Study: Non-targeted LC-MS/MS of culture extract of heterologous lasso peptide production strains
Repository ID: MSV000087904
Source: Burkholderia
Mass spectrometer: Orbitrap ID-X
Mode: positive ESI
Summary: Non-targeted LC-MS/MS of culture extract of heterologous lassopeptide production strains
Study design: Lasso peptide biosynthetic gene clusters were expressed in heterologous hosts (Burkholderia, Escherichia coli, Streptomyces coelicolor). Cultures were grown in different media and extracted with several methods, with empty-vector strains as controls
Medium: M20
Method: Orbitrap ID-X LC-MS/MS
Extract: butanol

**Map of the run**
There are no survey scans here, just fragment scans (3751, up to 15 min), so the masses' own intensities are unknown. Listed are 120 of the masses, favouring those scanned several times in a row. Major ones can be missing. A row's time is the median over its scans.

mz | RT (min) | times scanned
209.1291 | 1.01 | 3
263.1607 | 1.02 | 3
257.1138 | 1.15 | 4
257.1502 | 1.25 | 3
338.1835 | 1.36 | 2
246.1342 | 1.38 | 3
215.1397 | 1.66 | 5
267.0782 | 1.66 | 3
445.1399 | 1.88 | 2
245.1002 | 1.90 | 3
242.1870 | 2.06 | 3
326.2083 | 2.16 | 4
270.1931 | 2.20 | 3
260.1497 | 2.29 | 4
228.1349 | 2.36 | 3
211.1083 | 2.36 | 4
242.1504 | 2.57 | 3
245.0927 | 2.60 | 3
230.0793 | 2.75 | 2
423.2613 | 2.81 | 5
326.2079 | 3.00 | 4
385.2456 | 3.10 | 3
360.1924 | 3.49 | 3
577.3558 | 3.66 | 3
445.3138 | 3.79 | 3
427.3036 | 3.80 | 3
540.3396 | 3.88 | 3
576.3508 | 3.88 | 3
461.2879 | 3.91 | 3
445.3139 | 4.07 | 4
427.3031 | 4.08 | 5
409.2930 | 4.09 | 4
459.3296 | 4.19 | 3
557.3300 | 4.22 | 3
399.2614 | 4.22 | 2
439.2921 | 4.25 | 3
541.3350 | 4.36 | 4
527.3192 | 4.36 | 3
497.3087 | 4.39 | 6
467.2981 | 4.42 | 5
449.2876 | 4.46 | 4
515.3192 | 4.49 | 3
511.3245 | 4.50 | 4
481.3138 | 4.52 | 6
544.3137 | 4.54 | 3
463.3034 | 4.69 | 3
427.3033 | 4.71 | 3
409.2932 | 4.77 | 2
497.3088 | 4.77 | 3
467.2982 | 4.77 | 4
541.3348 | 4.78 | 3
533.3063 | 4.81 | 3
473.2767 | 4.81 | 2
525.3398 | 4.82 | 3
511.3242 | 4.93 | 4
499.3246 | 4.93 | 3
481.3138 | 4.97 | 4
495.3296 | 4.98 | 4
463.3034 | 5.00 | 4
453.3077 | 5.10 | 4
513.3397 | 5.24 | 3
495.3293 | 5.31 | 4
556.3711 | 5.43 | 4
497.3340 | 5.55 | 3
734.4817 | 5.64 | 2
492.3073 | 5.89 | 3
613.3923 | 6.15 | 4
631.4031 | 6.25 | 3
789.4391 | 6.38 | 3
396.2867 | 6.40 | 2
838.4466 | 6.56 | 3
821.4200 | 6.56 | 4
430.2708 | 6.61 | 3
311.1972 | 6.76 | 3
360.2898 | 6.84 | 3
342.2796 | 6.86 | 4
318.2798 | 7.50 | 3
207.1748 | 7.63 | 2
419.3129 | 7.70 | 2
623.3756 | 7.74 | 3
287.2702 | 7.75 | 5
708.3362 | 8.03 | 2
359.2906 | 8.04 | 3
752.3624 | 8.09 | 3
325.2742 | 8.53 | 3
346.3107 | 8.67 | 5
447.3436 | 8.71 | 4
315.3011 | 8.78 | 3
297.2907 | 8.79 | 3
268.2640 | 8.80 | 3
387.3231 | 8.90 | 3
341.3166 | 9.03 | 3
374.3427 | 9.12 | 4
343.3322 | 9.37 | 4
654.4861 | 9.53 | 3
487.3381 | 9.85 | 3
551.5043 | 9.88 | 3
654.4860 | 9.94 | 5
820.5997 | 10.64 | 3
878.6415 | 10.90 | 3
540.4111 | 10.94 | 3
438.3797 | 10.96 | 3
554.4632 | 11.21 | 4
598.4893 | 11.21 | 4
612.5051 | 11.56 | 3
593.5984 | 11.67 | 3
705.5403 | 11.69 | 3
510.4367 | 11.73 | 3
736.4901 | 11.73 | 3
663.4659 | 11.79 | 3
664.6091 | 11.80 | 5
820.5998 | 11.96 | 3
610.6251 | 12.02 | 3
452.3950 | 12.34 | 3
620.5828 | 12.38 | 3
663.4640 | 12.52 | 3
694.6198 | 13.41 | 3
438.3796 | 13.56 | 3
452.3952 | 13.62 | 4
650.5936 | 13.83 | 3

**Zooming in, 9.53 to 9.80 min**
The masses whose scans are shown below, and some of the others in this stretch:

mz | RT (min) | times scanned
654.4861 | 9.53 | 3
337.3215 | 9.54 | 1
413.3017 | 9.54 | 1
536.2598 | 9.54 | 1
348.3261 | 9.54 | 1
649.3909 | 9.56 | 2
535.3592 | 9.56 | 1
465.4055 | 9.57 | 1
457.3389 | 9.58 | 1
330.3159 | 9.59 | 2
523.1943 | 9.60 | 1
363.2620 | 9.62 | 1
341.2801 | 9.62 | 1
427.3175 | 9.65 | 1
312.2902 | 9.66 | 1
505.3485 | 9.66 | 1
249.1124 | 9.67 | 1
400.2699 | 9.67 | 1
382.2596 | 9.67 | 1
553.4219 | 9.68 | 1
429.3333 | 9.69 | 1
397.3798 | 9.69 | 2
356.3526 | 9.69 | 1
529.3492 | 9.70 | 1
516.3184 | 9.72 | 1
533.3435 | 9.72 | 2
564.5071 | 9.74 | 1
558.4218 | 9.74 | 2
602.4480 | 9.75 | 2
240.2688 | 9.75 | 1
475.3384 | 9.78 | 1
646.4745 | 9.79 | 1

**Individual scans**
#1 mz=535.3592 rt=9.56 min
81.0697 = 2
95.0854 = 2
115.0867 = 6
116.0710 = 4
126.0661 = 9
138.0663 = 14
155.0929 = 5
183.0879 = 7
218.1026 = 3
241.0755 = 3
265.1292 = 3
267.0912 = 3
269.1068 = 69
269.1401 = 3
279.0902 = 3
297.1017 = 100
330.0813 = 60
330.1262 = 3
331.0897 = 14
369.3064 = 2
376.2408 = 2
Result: Fragments with one fitting formula: 155.0929 C6H11N4O+, 138.0663 C6H8N3O+, 126.0661 C5H8N3O+, 115.0867 C5H11N2O+.

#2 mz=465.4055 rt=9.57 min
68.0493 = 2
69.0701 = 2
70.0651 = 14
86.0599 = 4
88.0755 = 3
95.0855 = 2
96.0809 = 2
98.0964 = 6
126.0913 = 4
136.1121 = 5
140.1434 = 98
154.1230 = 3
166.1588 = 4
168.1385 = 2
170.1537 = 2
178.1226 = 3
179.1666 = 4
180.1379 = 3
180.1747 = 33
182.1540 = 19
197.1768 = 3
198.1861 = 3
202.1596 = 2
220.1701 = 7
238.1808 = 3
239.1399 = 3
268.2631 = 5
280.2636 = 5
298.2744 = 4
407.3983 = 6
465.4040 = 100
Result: The ion is C28H53N2O3+. Estimated probability 0.95.
Annotated peaks:
  70.0651: C4H8N+
  98.0964: C6H12N+
  136.1121: C9H14N+
  140.1434: C9H18N+
  166.1588: C11H20N+
  180.1747: C12H22N+
  182.1540: C11H20NO+
  220.1701: C14H22NO+
  268.2631: C17H34NO+
  280.2636: C18H34NO+
  298.2744: C18H36NO2+
  407.3983: C26H51N2O+ loss of C2H2O2
  465.4040: C28H53N2O3+ (precursor)

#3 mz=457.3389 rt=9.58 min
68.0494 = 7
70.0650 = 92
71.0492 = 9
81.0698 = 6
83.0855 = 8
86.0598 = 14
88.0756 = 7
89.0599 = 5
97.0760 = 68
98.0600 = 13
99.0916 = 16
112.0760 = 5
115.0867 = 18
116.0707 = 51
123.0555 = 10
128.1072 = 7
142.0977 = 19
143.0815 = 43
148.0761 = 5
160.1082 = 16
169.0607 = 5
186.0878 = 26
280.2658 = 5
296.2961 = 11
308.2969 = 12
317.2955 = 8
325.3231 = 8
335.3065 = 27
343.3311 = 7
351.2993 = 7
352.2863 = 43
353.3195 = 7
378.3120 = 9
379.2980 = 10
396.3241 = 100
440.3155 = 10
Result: Ion C23H45N4O5+; neutral C23H44N4O5, RDBE 4; structure open.
Annotated peaks:
  68.0494: C4H6N+
  70.0650: C4H8N+
  71.0492: C4H7O+
  81.0698: C6H9+
  83.0855: C6H11+
  86.0598: C4H8NO+
  88.0756: C4H10NO+
  97.0760: C5H9N2+
  98.0600: C5H8NO+
  99.0916: C5H11N2+
  112.0760: C6H10NO+
  115.0867: C5H11N2O+
  116.0707: C5H10NO2+
  123.0555: C6H7N2O+
  128.1072: C7H14NO+
  142.0977: C6H12N3O+
  143.0815: C6H11N2O2+
  148.0761: C9H10NO+
  160.1082: C6H14N3O2+
  169.0607: C7H9N2O3+
  186.0878: C7H12N3O3+
  296.2961: C19H38NO+
  317.2955: C21H37N2+
  335.3065: C21H39N2O+
  343.3311: C20H43N2O2+
  351.2993: C21H39N2O2+
  352.2863: C21H38NO3+
  378.3120: C22H40N3O2+ loss of CH5NO3
  396.3241: C22H42N3O3+ loss of CH3NO2

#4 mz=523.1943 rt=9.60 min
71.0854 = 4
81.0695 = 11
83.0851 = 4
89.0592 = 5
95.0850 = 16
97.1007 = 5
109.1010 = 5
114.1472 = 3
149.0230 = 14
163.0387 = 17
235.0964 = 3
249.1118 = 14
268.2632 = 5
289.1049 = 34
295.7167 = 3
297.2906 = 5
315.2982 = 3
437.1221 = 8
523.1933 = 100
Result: Tentative composition C27H32NaO9+. Estimated probability 0.64.
Annotated peaks:
  71.0854: C5H11+
  81.0695: C6H9+
  83.0851: C6H11+
  89.0592: C4H9O2+
  95.0850: C7H11+
  97.1007: C7H13+
  109.1010: C8H13+
  149.0230: C8H5O3+
  163.0387: C9H7O3+
  235.0964: C13H15O4+
  249.1118: C14H17O4+
  289.1049: C14H18NaO5+
  523.1933: C27H32NaO9+ (precursor)

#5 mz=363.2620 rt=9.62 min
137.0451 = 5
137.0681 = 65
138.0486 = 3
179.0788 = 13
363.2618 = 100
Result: The ion is C19H36N2NaO3+. Estimated probability 0.97. Likely class: Carboxylic acids and derivatives. Another ion of the same compound would help confirm this.
Annotated peaks:
  137.0681: C5H10N2NaO+
  179.0788: C7H12N2NaO2+
  363.2618: C19H36N2NaO3+ (precursor)

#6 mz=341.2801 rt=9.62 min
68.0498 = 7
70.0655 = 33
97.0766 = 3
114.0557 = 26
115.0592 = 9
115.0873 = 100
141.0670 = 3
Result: The ion is C19H37N2O3+. Estimated probability 0.99. Likely class: Carboxylic acids and derivatives.
Annotated peaks:
  68.0498: C4H6N+
  70.0655: C4H8N+
  114.0557: C5H8NO2+
  115.0873: C5H11N2O+

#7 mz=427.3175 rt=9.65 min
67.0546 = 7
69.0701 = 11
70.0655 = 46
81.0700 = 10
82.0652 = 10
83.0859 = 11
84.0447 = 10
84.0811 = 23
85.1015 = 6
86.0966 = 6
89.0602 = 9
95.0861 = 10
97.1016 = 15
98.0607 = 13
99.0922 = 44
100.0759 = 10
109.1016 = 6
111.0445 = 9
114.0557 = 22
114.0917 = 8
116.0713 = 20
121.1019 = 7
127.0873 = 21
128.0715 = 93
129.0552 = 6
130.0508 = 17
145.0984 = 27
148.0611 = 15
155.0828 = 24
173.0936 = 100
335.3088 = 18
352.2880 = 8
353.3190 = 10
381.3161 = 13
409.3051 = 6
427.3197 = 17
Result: Likely formula C23H42N2O5 ([M+H]+, ion C23H43N2O5+). Estimated probability 0.85. Likely class: Carboxylic acids and derivatives.
Annotated peaks:
  67.0546: C5H7+
  69.0701: C5H9+
  70.0655: C4H8N+
  81.0700: C6H9+
  82.0652: C5H8N+
  83.0859: C6H11+
  84.0447: C4H6NO+
  84.0811: C5H10N+
  85.1015: C6H13+
  86.0966: C5H12N+
  95.0861: C7H11+
  97.1016: C7H13+
  98.0607: C5H8NO+
  99.0922: C5H11N2+
  100.0759: C5H10NO+
  109.1016: C8H13+
  111.0445: C6H7O2+
  114.0557: C5H8NO2+
  114.0917: C6H12NO+
  116.0713: C5H10NO2+
  121.1019: C9H13+
  127.0873: C6H11N2O+
  128.0715: C6H10NO2+
  129.0552: C6H9O3+
  130.0508: C5H8NO3+
  148.0611: C5H10NO4+
  409.3051: C23H41N2O4+ loss of H2O
  427.3197: C23H43N2O5+ (precursor)

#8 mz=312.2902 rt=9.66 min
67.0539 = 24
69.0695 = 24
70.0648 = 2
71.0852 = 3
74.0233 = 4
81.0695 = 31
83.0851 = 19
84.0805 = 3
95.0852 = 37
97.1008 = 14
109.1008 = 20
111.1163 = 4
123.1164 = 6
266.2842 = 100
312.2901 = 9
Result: Likely formula C19H37NO2 ([M+H]+, ion C19H38NO2+). Estimated probability 0.93. Likely class: Carboxylic acids and derivatives.
Annotated peaks:
  67.0539: C5H7+
  69.0695: C5H9+
  74.0233: C2H4NO2+
  81.0695: C6H9+
  83.0851: C6H11+
  95.0852: C7H11+
  97.1008: C7H13+
  109.1008: C8H13+
  123.1164: C9H15+
  266.2842: C18H36N+ loss of CH2O2
  312.2901: C19H38NO2+ (precursor)

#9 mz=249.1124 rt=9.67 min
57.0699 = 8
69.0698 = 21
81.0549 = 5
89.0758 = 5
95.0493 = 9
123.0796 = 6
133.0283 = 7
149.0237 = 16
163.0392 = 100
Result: The ion is C14H17O4+. Estimated probability 1.00. Likely class: Benzene and substituted derivatives.
Annotated peaks:
  57.0699: C4H9+
  69.0698: C5H9+
  95.0493: C6H7O+
  123.0796: C8H11O+
  133.0283: C8H5O2+
  149.0237: C8H5O3+
  163.0392: C9H7O3+ loss of C5H10O

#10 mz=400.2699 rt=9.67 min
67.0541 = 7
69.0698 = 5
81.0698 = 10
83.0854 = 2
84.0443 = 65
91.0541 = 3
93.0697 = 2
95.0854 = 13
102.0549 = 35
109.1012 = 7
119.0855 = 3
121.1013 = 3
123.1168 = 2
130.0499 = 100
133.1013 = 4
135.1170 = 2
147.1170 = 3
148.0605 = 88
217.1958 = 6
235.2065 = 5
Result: Likely formula C21H37NO6 ([M+H]+, ion C21H38NO6+). Estimated probability 0.95. Likely class: Carboxylic acids and derivatives.
Annotated peaks:
  67.0541: C5H7+
  69.0698: C5H9+
  81.0698: C6H9+
  84.0443: C4H6NO+
  95.0854: C7H11+
  102.0549: C4H8NO2+
  109.1012: C8H13+
  130.0499: C5H8NO3+
  133.1013: C10H13+
  148.0605: C5H10NO4+
  217.1958: C16H25+
  235.2065: C16H27O+

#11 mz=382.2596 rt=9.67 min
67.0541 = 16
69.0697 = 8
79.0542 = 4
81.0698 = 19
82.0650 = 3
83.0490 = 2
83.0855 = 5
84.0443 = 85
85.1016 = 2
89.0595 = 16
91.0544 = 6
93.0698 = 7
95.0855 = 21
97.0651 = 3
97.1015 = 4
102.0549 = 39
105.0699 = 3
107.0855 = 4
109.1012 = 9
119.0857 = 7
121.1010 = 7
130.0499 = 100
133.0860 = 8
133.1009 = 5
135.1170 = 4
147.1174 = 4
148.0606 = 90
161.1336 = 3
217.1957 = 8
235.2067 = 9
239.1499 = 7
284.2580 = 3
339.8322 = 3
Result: Comes out with scan 10, and the two masses fit one molecule, C21H37NO6, as [M+H]+ there and [M+H-H2O]+ here. That would make the ion C21H36NO5+.
Annotated peaks:
  67.0541: C5H7+
  69.0697: C5H9+
  79.0542: C6H7+
  81.0698: C6H9+
  83.0855: C6H11+
  84.0443: C4H6NO+
  91.0544: C7H7+
  93.0698: C7H9+
  95.0855: C7H11+
  102.0549: C4H8NO2+
  107.0855: C8H11+
  109.1012: C8H13+
  119.0857: C9H11+
  121.1010: C9H13+
  130.0499: C5H8NO3+
  133.1009: C10H13+
  135.1170: C10H15+
  147.1174: C11H15+
  148.0606: C5H10NO4+
  217.1957: C16H25+
  235.2067: C16H27O+

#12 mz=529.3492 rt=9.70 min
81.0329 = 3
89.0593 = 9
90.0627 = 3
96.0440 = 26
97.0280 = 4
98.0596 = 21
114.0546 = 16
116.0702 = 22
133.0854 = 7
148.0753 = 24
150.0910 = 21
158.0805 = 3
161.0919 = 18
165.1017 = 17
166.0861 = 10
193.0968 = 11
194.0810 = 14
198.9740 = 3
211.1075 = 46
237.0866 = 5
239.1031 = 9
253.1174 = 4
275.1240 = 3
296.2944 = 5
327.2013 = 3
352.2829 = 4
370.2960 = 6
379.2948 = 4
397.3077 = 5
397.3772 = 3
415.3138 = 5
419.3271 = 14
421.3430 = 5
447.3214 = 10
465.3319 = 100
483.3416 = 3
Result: Likely formula C27H48N2O8 ([M+H]+, ion C27H49N2O8+). Estimated probability 0.77.
Annotated peaks:
  96.0440: C5H6NO+
  98.0596: C5H8NO+
  114.0546: C5H8NO2+
  116.0702: C5H10NO2+
  148.0753: C9H10NO+
  150.0910: C9H12NO+
  161.0919: C6H13N2O3+
  165.1017: C9H13N2O+
  166.0861: C9H12NO2+
  193.0968: C10H13N2O2+
  194.0810: C10H12NO3+
  211.1075: C10H15N2O3+
  237.0866: C11H13N2O4+
  239.1031: C11H15N2O4+
  296.2944: C19H38NO+
  370.2960: C21H40NO4+
  397.3077: C22H41N2O4+
  419.3271: C25H43N2O3+
  421.3430: C25H45N2O3+
  447.3214: C26H43N2O4+
  465.3319: C26H45N2O5+ loss of CH2O2 + H2O

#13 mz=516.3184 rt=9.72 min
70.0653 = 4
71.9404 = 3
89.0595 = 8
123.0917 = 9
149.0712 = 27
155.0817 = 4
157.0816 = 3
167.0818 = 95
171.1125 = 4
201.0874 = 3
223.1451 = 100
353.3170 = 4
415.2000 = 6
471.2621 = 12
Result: Fragments with one fitting formula: 167.0818 C8H11N2O2+, 123.0917 C7H11N2+, 89.0595 C4H9O2+. Tentative formulas, best first: C27H42N5O5+ 0.10.

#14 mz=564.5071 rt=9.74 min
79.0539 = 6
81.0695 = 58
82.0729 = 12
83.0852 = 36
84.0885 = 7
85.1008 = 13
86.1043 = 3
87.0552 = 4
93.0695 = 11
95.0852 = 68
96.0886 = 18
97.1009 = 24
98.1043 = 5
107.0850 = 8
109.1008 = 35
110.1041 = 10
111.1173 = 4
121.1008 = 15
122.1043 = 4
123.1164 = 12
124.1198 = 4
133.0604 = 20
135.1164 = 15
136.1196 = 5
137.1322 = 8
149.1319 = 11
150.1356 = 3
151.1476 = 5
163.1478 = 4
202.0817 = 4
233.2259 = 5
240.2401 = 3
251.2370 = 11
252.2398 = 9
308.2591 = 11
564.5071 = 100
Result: Fragments with one fitting formula: 163.1478 C12H19+, 151.1476 C11H19+, 149.1319 C11H17+, 137.1322 C10H17+, 135.1164 C10H15+, 123.1164 C9H15+, 121.1008 C9H13+, 111.1173 C8H15+, 109.1008 C8H13+, 107.0850 C8H11+, 97.1009 C7H13+, 95.0852 C7H11+, 93.0695 C7H9+, 87.0552 C3H7N2O+, 85.1008 C6H13+, 83.0852 C6H11+, 81.0695 C6H9+, 79.0539 C6H7+.

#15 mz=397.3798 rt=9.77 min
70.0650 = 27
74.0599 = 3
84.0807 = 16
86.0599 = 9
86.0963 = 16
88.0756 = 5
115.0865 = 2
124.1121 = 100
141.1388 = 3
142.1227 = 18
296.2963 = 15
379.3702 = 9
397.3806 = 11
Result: The ion is C24H49N2O2+. Estimated probability 0.98.
Annotated peaks:
  70.0650: C4H8N+
  84.0807: C5H10N+
  86.0599: C4H8NO+
  86.0963: C5H12N+
  88.0756: C4H10NO+
  124.1121: C8H14N+
  142.1227: C8H16NO+
  296.2963: C19H38NO+
  379.3702: C24H47N2O+ loss of H2O
  397.3806: C24H49N2O2+ (precursor)

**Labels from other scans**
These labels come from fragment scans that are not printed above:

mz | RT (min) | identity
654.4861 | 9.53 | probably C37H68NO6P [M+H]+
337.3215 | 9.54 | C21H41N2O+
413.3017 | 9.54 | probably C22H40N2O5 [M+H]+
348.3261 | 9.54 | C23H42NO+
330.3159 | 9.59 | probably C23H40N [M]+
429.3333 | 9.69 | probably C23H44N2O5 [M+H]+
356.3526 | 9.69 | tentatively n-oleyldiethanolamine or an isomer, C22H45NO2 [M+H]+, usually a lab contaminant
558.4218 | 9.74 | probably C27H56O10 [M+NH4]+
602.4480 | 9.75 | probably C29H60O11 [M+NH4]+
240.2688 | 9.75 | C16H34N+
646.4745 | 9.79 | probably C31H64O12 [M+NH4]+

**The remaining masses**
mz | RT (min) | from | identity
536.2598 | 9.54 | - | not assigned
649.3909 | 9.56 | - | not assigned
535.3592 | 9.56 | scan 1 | not assigned
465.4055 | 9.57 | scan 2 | C28H53N2O3+
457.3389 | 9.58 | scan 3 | C23H45N4O5+
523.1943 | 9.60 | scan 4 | tentatively C27H32NaO9+
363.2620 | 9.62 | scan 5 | probably C19H36N2NaO3+
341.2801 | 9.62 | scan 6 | C19H37N2O3+
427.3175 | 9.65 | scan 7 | probably C23H42N2O5 [M+H]+
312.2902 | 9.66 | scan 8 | probably C19H37NO2 [M+H]+
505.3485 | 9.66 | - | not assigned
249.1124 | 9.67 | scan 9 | C14H17O4+
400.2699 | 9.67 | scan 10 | probably C21H37NO6 [M+H]+
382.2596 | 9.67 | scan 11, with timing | probably [M+H-H2O]+ of the molecule that gives 400.2699 (C21H37NO6)
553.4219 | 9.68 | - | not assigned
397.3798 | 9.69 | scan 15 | C24H49N2O2+
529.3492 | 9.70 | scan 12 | probably C27H48N2O8 [M+H]+
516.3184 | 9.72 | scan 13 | not assigned
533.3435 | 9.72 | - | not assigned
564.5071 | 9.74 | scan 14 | not assigned
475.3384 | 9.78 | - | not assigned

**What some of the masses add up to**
- At 9.67 min, 2 masses probably come from one molecule, C21H37NO6: 400.2699 [M+H]+ and 382.2596 [M+H-H2O]+.